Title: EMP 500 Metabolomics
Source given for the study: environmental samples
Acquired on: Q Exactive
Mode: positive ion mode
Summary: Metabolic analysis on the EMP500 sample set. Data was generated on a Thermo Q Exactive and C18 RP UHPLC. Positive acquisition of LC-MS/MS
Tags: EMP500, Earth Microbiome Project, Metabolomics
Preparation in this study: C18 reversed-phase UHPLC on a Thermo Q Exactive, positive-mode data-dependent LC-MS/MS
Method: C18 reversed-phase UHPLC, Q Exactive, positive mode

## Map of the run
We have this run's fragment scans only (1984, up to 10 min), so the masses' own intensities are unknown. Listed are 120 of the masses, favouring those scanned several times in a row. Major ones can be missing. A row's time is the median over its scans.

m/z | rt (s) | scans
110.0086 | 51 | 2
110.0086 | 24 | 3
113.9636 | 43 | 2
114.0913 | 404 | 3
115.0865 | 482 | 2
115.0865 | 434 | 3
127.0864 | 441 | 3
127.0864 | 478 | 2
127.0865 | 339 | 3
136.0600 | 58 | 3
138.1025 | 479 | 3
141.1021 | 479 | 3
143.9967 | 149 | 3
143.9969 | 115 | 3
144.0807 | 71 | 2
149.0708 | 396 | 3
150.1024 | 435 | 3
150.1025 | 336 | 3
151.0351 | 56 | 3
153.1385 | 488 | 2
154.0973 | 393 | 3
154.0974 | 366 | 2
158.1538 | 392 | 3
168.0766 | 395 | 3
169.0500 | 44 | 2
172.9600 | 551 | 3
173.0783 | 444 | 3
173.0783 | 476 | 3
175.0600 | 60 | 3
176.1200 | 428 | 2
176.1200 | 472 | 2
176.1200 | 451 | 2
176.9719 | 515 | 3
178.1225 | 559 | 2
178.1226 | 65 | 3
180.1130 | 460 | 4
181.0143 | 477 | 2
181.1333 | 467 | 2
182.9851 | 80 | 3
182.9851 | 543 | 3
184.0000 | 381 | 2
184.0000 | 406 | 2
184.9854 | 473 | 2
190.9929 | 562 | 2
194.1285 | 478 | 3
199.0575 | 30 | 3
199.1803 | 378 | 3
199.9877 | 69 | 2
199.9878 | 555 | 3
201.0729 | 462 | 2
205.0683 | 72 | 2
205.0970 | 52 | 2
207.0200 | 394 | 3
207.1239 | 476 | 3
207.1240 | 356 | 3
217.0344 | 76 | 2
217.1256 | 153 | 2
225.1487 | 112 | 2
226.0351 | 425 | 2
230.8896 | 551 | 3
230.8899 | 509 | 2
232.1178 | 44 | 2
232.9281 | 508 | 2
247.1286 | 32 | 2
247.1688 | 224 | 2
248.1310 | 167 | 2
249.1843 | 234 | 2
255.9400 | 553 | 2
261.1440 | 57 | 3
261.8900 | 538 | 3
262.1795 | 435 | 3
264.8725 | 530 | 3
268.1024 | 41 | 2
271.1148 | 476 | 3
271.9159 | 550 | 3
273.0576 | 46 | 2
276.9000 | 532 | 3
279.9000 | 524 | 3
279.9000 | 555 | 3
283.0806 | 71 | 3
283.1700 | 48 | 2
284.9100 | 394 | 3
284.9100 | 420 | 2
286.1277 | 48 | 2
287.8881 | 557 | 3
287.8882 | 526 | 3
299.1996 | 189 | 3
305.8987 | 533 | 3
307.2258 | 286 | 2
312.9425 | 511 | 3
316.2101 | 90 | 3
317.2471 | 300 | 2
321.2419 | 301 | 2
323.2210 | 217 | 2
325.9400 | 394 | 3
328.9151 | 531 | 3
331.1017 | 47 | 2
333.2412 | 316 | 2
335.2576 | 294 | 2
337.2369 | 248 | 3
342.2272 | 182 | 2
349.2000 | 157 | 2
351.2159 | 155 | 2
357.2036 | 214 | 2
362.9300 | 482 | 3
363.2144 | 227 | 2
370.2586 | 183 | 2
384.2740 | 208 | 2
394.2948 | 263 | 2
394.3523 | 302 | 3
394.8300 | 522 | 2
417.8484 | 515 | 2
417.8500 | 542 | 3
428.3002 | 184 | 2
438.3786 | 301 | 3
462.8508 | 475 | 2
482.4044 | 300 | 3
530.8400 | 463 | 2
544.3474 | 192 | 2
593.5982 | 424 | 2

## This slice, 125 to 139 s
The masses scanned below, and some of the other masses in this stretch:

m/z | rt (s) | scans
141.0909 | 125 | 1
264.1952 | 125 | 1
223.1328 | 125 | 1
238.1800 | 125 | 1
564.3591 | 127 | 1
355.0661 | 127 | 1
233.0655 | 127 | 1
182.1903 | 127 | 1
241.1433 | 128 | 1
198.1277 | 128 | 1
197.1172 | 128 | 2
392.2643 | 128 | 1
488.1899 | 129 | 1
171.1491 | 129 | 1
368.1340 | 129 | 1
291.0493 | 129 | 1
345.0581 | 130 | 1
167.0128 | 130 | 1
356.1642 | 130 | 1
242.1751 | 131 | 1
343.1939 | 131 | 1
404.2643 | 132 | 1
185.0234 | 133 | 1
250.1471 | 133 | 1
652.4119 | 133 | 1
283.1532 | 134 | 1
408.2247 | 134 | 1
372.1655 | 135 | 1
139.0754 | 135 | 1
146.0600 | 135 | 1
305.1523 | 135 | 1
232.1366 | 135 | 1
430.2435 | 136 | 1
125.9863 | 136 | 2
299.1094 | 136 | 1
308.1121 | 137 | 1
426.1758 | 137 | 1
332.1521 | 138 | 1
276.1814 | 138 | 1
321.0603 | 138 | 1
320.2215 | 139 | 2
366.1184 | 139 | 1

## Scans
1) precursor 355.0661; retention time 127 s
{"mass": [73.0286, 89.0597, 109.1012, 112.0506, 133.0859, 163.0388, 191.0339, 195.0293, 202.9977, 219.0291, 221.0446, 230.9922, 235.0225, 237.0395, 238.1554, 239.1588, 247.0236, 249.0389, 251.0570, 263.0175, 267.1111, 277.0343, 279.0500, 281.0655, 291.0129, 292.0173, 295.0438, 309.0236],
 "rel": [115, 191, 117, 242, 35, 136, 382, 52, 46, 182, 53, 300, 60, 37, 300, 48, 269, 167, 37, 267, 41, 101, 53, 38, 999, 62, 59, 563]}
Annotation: Ranked ion formulas (unconfirmed): C15H15O10+, score 0.52. Top candidate: [M+H]+ of C15H14O10. If C15H15O10+: peaks explained: 309.0236 C13H9O9+, 295.0438 C13H11O8+, 291.0129 C13H7O8+, 279.0500 C13H11O7+, 277.0343 C13H9O7+, 263.0175 C12H7O7+, 249.0389 C12H9O6+, 247.0236 C12H7O6+, 235.0225 C11H7O6+, 221.0446 C11H9O5+, 219.0291 C11H7O5+, 195.0293 C9H7O5+, 191.0339 C10H7O4+, 163.0388 C9H7O3+, 89.0597 C4H9O2+, 73.0286 C3H5O2+.

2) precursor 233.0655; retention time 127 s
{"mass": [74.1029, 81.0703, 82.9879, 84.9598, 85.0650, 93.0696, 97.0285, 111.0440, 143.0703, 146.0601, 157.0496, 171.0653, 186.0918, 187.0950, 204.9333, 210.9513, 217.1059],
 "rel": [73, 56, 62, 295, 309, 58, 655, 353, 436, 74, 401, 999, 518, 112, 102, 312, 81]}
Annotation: Ion C9H13O7+, likely [M+H]+ of C9H12O7; structure open. Estimated probability 0.90.
Fragment ions:
  81.0703 C6H9+
  85.0650 C5H9O+
  93.0696 C7H9+
  97.0285 C5H5O2+
  111.0440 C6H7O2+
  143.0703 C7H11O3+ (C2H2O4 lost)
  157.0496 C7H9O4+ (C2H4O3 lost)
  171.0653 C8H11O4+ (CH2O3 lost)
Chance of each structure for C9H12O7 [M+H]+:
  Lyngbyacarbonate, COC(=O)CC1(CC(=O)OC)COC(=O)O1: 0.35
  not listed: 0.65

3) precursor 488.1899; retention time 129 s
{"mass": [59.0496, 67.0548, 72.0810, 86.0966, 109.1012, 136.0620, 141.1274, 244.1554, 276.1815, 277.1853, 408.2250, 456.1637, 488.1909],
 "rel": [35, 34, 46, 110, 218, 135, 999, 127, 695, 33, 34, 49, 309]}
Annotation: By mass alone: 141.1274 C9H17O+, 109.1012 C8H13+, 86.0966 C5H12N+.

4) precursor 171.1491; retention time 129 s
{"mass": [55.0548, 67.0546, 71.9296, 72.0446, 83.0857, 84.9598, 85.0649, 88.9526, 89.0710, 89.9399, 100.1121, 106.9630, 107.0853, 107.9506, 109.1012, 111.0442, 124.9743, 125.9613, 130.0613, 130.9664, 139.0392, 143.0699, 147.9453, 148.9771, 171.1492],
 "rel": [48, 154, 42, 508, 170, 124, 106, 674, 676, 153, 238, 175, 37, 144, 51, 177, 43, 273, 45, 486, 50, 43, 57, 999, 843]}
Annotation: Ion C9H19N2O+, likely [M+H]+ of C9H18N2O; structure open. Much of the strong signal is not assigned to this ion.

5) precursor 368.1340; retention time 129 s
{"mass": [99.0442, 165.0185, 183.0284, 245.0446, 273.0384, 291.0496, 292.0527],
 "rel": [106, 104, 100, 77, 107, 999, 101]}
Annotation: Ion formula probably C17H22NO8+. Estimated probability 0.61.
Fragment ions:
  99.0442 C5H7O2+
  165.0185 C8H5O4+
  183.0284 C8H7O5+
  273.0384 C14H9O6+
  291.0496 C14H11O7+

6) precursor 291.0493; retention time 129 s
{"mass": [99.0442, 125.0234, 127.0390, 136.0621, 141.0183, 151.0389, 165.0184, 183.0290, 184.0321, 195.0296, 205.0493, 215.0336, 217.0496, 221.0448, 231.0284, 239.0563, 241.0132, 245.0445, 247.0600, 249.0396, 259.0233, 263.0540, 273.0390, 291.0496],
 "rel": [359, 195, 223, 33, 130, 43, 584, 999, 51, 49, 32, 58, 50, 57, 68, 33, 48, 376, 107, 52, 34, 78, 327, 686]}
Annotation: The ion is C14H11O7+. Estimated probability 0.99.
Fragment ions:
  125.0234 C6H5O3+
  127.0390 C6H7O3+
  141.0183 C6H5O4+
  151.0389 C8H7O3+
  165.0184 C8H5O4+
  183.0290 C8H7O5+
  195.0296 C9H7O5+ (C5H4O2 lost)
  215.0336 C12H7O4+ (C2H4O3 lost)
  217.0496 C12H9O4+ (C2H2O3 lost)
  221.0448 C11H9O5+ (C3H2O2 lost)
  231.0284 C12H7O5+ (C2H4O2 lost)
  245.0445 C13H9O5+ (CH2O2 lost)
  247.0600 C13H11O5+ (CO2 lost)
  249.0396 C12H9O6+ (C2H2O lost)
  263.0540 C13H11O6+ (CO lost)
  273.0390 C14H9O6+ (H2O lost)
  291.0496 precursor

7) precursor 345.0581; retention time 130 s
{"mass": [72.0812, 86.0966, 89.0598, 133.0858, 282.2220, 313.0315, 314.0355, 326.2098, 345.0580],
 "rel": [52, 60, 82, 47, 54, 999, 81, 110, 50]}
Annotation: Precursor loses CH4O to 313.0315. By mass alone: 89.0598 C4H9O2+, 86.0966 C5H12N+, 72.0812 C4H10N+.

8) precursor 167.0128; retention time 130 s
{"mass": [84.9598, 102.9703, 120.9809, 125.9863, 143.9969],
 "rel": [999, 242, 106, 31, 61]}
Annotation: Reads as inorganic or metal-containing ion. Estimated probability 0.80.

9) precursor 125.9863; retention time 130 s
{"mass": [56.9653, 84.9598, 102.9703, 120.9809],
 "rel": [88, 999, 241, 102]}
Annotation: Likely calcium adduct ion: CaC3H4NO2+. Estimated probability 0.65.

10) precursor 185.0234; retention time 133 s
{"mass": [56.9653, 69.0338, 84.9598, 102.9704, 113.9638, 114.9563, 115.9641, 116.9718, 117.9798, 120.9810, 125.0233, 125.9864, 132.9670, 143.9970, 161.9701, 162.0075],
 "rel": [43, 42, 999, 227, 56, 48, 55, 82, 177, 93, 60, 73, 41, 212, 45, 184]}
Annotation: Likely calcium adduct ion: CaC5H9N2O3+. Estimated probability 0.93.

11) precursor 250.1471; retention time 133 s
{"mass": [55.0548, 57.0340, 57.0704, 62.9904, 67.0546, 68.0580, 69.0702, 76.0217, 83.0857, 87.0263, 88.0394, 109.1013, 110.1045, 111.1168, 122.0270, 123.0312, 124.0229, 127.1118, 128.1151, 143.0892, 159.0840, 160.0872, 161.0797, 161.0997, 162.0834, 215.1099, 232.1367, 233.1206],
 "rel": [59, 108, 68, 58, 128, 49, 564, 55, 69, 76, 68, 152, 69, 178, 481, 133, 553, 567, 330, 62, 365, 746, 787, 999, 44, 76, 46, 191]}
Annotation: Ion formula probably C11H24NO3S+. Another ion of the same compound would help confirm this. Estimated probability 0.75.
Fragment ions:
  55.0548 C4H7+
  57.0340 C3H5O+
  57.0704 C4H9+
  62.9904 CH3OS+
  67.0546 C5H7+
  69.0702 C5H9+
  76.0217 C2H6NS+
  83.0857 C6H11+
  87.0263 C4H7S+
  88.0394 C3H6NO2+
  109.1013 C8H13+
  111.1168 C8H15+
  122.0270 C3H8NO2S+
  127.1118 C8H15O+
  143.0892 C8H15S+
  159.0840 C8H15OS+ (C3H9NO2 lost)
  161.0997 C8H17OS+ (C3H7NO2 lost)
  215.1099 C11H19O2S+ (H2O + NH3 lost)
  232.1367 C11H22NO2S+ (H2O lost)
  233.1206 C11H21O3S+ (NH3 lost)

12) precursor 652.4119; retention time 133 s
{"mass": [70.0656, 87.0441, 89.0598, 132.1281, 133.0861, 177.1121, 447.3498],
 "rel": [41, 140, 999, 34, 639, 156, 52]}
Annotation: Likely HO-PEG14-OH, OCCOCCOCCOCCOCCOCCOCCOCCOCCOCCOCCOCCOCCOCCO (C28H58O15, [M+NH4]+). Estimated probability 0.85. Likely class: Organooxygen compounds.
Fragment ions:
  87.0441 C4H7O2+
  89.0598 C4H9O2+
  133.0861 C6H13O3+
  177.1121 C8H17O4+
Chance of each structure for C28H58O15 [M+NH4]+:
  HO-PEG14-OH, OCCOCCOCCOCCOCCOCCOCCOCCOCCOCCOCCOCCOCCOCCO: 0.85
  not listed: 0.15

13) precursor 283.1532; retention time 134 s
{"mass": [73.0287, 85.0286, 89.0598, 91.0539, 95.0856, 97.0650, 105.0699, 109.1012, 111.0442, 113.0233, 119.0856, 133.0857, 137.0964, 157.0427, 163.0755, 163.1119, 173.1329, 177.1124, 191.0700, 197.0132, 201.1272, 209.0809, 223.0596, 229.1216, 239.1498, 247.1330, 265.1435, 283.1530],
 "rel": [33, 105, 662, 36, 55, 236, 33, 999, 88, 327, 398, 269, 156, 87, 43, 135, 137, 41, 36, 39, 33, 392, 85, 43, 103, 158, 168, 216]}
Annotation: The ion is C15H23O5+. Estimated probability 1.00. Likely class: Prenol lipids.
Fragment ions:
  85.0286 C4H5O2+
  89.0598 C4H9O2+
  95.0856 C7H11+
  97.0650 C6H9O+
  109.1012 C8H13+
  111.0442 C6H7O2+
  113.0233 C5H5O3+
  119.0856 C9H11+
  133.0857 C6H13O3+
  137.0964 C9H13O+
  163.0755 C10H11O2+
  163.1119 C11H15O+
  173.1329 C13H17+
  177.1124 C8H17O4+
  209.0809 C11H13O4+ (C4H10O lost)
  229.1216 C15H17O2+ (3 H2O lost)
  247.1330 C15H19O3+ (2 H2O lost)
  265.1435 C15H21O4+ (H2O lost)
  283.1530 precursor

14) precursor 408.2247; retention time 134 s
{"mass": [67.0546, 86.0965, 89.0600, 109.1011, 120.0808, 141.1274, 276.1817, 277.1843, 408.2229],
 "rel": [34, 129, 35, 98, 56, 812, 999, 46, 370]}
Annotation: By mass alone: 141.1274 C9H17O+, 120.0808 C8H10N+, 109.1011 C8H13+, 86.0965 C5H12N+.

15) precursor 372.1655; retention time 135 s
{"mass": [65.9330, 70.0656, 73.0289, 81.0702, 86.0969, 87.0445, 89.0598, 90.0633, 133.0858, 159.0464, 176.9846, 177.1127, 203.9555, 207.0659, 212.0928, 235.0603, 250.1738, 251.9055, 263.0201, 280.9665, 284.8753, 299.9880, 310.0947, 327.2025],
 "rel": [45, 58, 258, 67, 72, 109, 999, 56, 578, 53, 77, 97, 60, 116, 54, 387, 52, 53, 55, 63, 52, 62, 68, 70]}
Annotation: By mass alone: 89.0598 C4H9O2+, 87.0445 C4H7O2+, 86.0969 C5H12N+, 81.0702 C6H9+, 73.0289 C3H5O2+, 70.0656 C4H8N+.

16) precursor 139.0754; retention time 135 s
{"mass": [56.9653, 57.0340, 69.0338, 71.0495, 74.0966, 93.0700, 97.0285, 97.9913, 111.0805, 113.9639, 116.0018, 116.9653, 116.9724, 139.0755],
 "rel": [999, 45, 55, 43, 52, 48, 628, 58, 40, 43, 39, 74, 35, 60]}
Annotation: The ion is C8H11O2+. Much of the strong signal is not assigned to this ion.

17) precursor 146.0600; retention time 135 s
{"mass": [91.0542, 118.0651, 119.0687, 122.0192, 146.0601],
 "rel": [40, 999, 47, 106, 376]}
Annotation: The ion is C9H8NO+. Estimated probability 1.00.
Fragment ions:
  91.0542 C7H7+ (C2HNO lost)
  118.0651 C8H8N+ (CO lost)
  146.0601 precursor

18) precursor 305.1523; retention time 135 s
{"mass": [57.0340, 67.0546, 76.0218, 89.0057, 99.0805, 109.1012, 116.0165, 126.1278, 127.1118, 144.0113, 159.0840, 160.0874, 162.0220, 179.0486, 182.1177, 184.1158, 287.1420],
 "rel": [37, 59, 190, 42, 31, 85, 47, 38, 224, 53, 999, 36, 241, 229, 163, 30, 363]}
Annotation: Ion C13H25N2O4S+, likely [M+H]+ of C13H24N2O4S; structure open. Estimated probability 0.90. Likely class: Carboxylic acids and derivatives.
Fragment ions:
  67.0546 C5H7+
  76.0218 C2H6NS+
  89.0057 C3H5OS+
  109.1012 C8H13+
  116.0165 C4H6NOS+
  127.1118 C8H15O+
  144.0113 C5H6NO2S+
  159.0840 C8H15OS+
  162.0220 C5H8NO3S+
  179.0486 C5H11N2O3S+
  182.1177 C10H16NO2+
  287.1420 C13H23N2O3S+ (H2O lost)
Chance of each structure for C13H24N2O4S [M+H]+:
  CCCCCC(=O)CCSCC(N)C(=O)NCC(=O)O (in silico): 0.22
  not listed: 0.78

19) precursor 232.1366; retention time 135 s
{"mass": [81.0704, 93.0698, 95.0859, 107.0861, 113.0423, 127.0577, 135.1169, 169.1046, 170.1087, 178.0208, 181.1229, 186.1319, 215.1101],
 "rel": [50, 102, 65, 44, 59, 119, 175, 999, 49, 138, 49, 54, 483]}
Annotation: The ion is C11H22NO2S+. Estimated probability 0.99. Likely class: Carboxylic acids and derivatives.
Fragment ions:
  81.0704 C6H9+
  93.0698 C7H9+
  95.0859 C7H11+
  107.0861 C8H11+
  113.0423 C6H9S+
  127.0577 C7H11S+
  135.1169 C10H15+
  169.1046 C10H17S+ (CH5NO2 lost)
  181.1229 C11H17O2+
  186.1319 C10H20NS+ (CH2O2 lost)
  215.1101 C11H19O2S+ (NH3 lost)

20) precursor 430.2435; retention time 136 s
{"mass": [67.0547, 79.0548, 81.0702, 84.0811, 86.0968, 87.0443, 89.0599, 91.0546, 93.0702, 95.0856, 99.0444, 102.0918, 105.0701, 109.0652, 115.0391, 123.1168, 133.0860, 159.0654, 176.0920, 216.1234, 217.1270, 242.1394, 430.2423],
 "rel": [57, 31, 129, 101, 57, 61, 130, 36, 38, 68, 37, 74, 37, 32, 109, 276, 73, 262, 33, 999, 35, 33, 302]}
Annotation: Likely COC(=O)CCC(=O)OCCN1C(C)(C)CC(OC(=O)CCC(=O)OC)CC1(C)C (C21H35NO8, [M+H]+). Estimated probability 0.74.
Fragment ions:
  67.0547 C5H7+
  81.0702 C6H9+
  84.0811 C5H10N+ tetrahydropyridinium (piperidine type)
  86.0968 C5H12N+
  87.0443 C4H7O2+
  89.0599 C4H9O2+
  95.0856 C7H11+
  102.0918 C5H12NO+
  115.0391 C5H7O3+
  123.1168 C9H15+
  133.0860 C6H13O3+
  159.0654 C7H11O4+
  216.1234 C10H18NO4+
  430.2423 precursor
Chance of each structure for C21H35NO8 [M+H]+:
  COC(=O)CCC(=O)OCCN1C(C)(C)CC(OC(=O)CCC(=O)OC)CC1(C)C: 0.74
  not listed: 0.26

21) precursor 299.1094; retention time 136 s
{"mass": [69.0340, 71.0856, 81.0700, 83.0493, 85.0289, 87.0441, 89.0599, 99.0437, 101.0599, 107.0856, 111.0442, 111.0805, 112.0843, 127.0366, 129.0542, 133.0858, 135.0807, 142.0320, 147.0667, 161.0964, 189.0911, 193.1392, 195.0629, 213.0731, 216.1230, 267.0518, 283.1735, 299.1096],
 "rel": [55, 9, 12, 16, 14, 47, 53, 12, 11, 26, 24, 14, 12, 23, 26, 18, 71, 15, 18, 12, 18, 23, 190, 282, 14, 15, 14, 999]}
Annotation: [M+Na]+ of C12H20O7; best candidate, uncertain: 3R-[3R-(3R-Hydroxybutyryloxy)-butyryloxy)buteric acid, CC(O)CC(=O)OC(C)CC(=O)OC(C)CC(=O)O. Estimated probability 0.69.
Fragment ions:
  69.0340 C4H5O+
  81.0700 C6H9+
  83.0493 C5H7O+
  85.0289 C4H5O2+
  87.0441 C4H7O2+
  89.0599 C4H9O2+
  99.0437 C5H7O2+
  101.0599 C5H9O2+
  107.0856 C8H11+
  111.0442 C6H7O2+
  111.0805 C7H11O+
  127.0366 C4H8NaO3+
  129.0542 C6H9O3+
  133.0858 C6H13O3+
  135.0807 C9H11O+
  161.0964 C11H13O+
  195.0629 C8H12NaO4+
  213.0731 C8H14NaO5+ (C4H6O2 lost)
  299.1096 precursor
Chance of each structure for C12H20O7 [M+Na]+:
  3R-[3R-(3R-Hydroxybutyryloxy)-butyryloxy)buteric acid, CC(O)CC(=O)OC(C)CC(=O)OC(C)CC(=O)O: 0.69
  not listed: 0.31

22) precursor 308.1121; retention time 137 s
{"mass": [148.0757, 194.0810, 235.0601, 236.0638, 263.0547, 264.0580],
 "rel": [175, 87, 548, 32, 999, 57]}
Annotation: Formula only (level 4): C15H17NO6, [M+H]+.
Fragment ions:
  148.0757 C9H10NO+
  194.0810 C10H12NO3+
  235.0601 C12H11O5+ (C3H7NO lost)
  263.0547 C13H11O6+ (C2H7N lost)

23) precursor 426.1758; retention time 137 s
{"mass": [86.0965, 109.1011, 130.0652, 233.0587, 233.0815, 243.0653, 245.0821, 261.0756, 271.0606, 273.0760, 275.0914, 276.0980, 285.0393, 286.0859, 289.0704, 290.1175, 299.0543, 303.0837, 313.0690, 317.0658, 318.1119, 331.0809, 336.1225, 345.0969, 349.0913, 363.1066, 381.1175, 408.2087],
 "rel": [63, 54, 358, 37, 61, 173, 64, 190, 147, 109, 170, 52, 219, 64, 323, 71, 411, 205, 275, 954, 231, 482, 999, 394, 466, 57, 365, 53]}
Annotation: Precursor loses C2H7N to 381.1175. By mass alone: 130.0652 C9H8N+, 109.1011 C8H13+, 86.0965 C5H12N+.

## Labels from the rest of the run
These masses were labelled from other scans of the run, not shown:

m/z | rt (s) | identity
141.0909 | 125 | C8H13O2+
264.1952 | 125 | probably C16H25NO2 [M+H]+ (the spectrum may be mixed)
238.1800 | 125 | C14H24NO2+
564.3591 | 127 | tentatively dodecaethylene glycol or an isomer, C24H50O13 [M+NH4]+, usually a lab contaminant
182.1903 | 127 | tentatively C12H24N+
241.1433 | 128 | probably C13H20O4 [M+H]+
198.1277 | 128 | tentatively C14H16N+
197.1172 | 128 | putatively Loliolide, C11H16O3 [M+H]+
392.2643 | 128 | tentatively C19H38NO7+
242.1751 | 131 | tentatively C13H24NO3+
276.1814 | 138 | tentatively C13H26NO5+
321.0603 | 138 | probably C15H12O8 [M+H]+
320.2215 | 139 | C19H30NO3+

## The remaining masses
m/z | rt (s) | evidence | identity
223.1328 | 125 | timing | probably [M+H-H2O]+ of the molecule that gives 241.1433 (C13H20O4)
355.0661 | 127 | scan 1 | no label
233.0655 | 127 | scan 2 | probably C9H12O7 [M+H]+
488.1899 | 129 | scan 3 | no label
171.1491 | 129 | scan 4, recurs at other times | probably C9H18N2O [M+H]+ (the spectrum may be mixed) (perhaps background, or a peak's tail)
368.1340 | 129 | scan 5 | tentatively C17H22NO8+
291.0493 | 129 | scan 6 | C14H11O7+
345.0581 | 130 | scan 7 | no label
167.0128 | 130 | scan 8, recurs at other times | probably an inorganic or metal-containing ion (perhaps background, or a peak's tail)
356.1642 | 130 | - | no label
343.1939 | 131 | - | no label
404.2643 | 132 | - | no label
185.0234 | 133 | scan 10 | probably a calcium adduct ion
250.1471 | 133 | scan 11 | tentatively C11H24NO3S+
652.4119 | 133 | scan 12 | likely HO-PEG14-OH, C28H58O15 [M+NH4]+, usually a lab contaminant
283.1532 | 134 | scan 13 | C15H23O5+
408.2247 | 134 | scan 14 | no label
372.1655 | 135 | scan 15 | no label
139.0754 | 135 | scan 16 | probably C8H11O2+ (the spectrum may be mixed)
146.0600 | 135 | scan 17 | C9H8NO+
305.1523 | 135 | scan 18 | probably C13H24N2O4S [M+H]+
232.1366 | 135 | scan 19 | C11H22NO2S+
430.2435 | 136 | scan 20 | likely COC(=O)CCC(=O)OCCN1C(C)(C)CC(OC(=O)CCC(=O)OC)CC1(C)C, C21H35NO8 [M+H]+, usually a lab contaminant
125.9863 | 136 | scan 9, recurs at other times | probably a calcium adduct ion (perhaps background, or a peak's tail)
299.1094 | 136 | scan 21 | tentatively 3R-[3R-(3R-Hydroxybutyryloxy)-butyryloxy)buteric acid, C12H20O7 [M+Na]+
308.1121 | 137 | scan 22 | probably C15H17NO6 [M+H]+
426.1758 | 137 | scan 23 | no label
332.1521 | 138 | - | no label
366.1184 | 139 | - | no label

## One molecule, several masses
- At 128 s, 2 masses probably come from one molecule, C13H20O4: 241.1433 [M+H]+ and 223.1328 [M+H-H2O]+.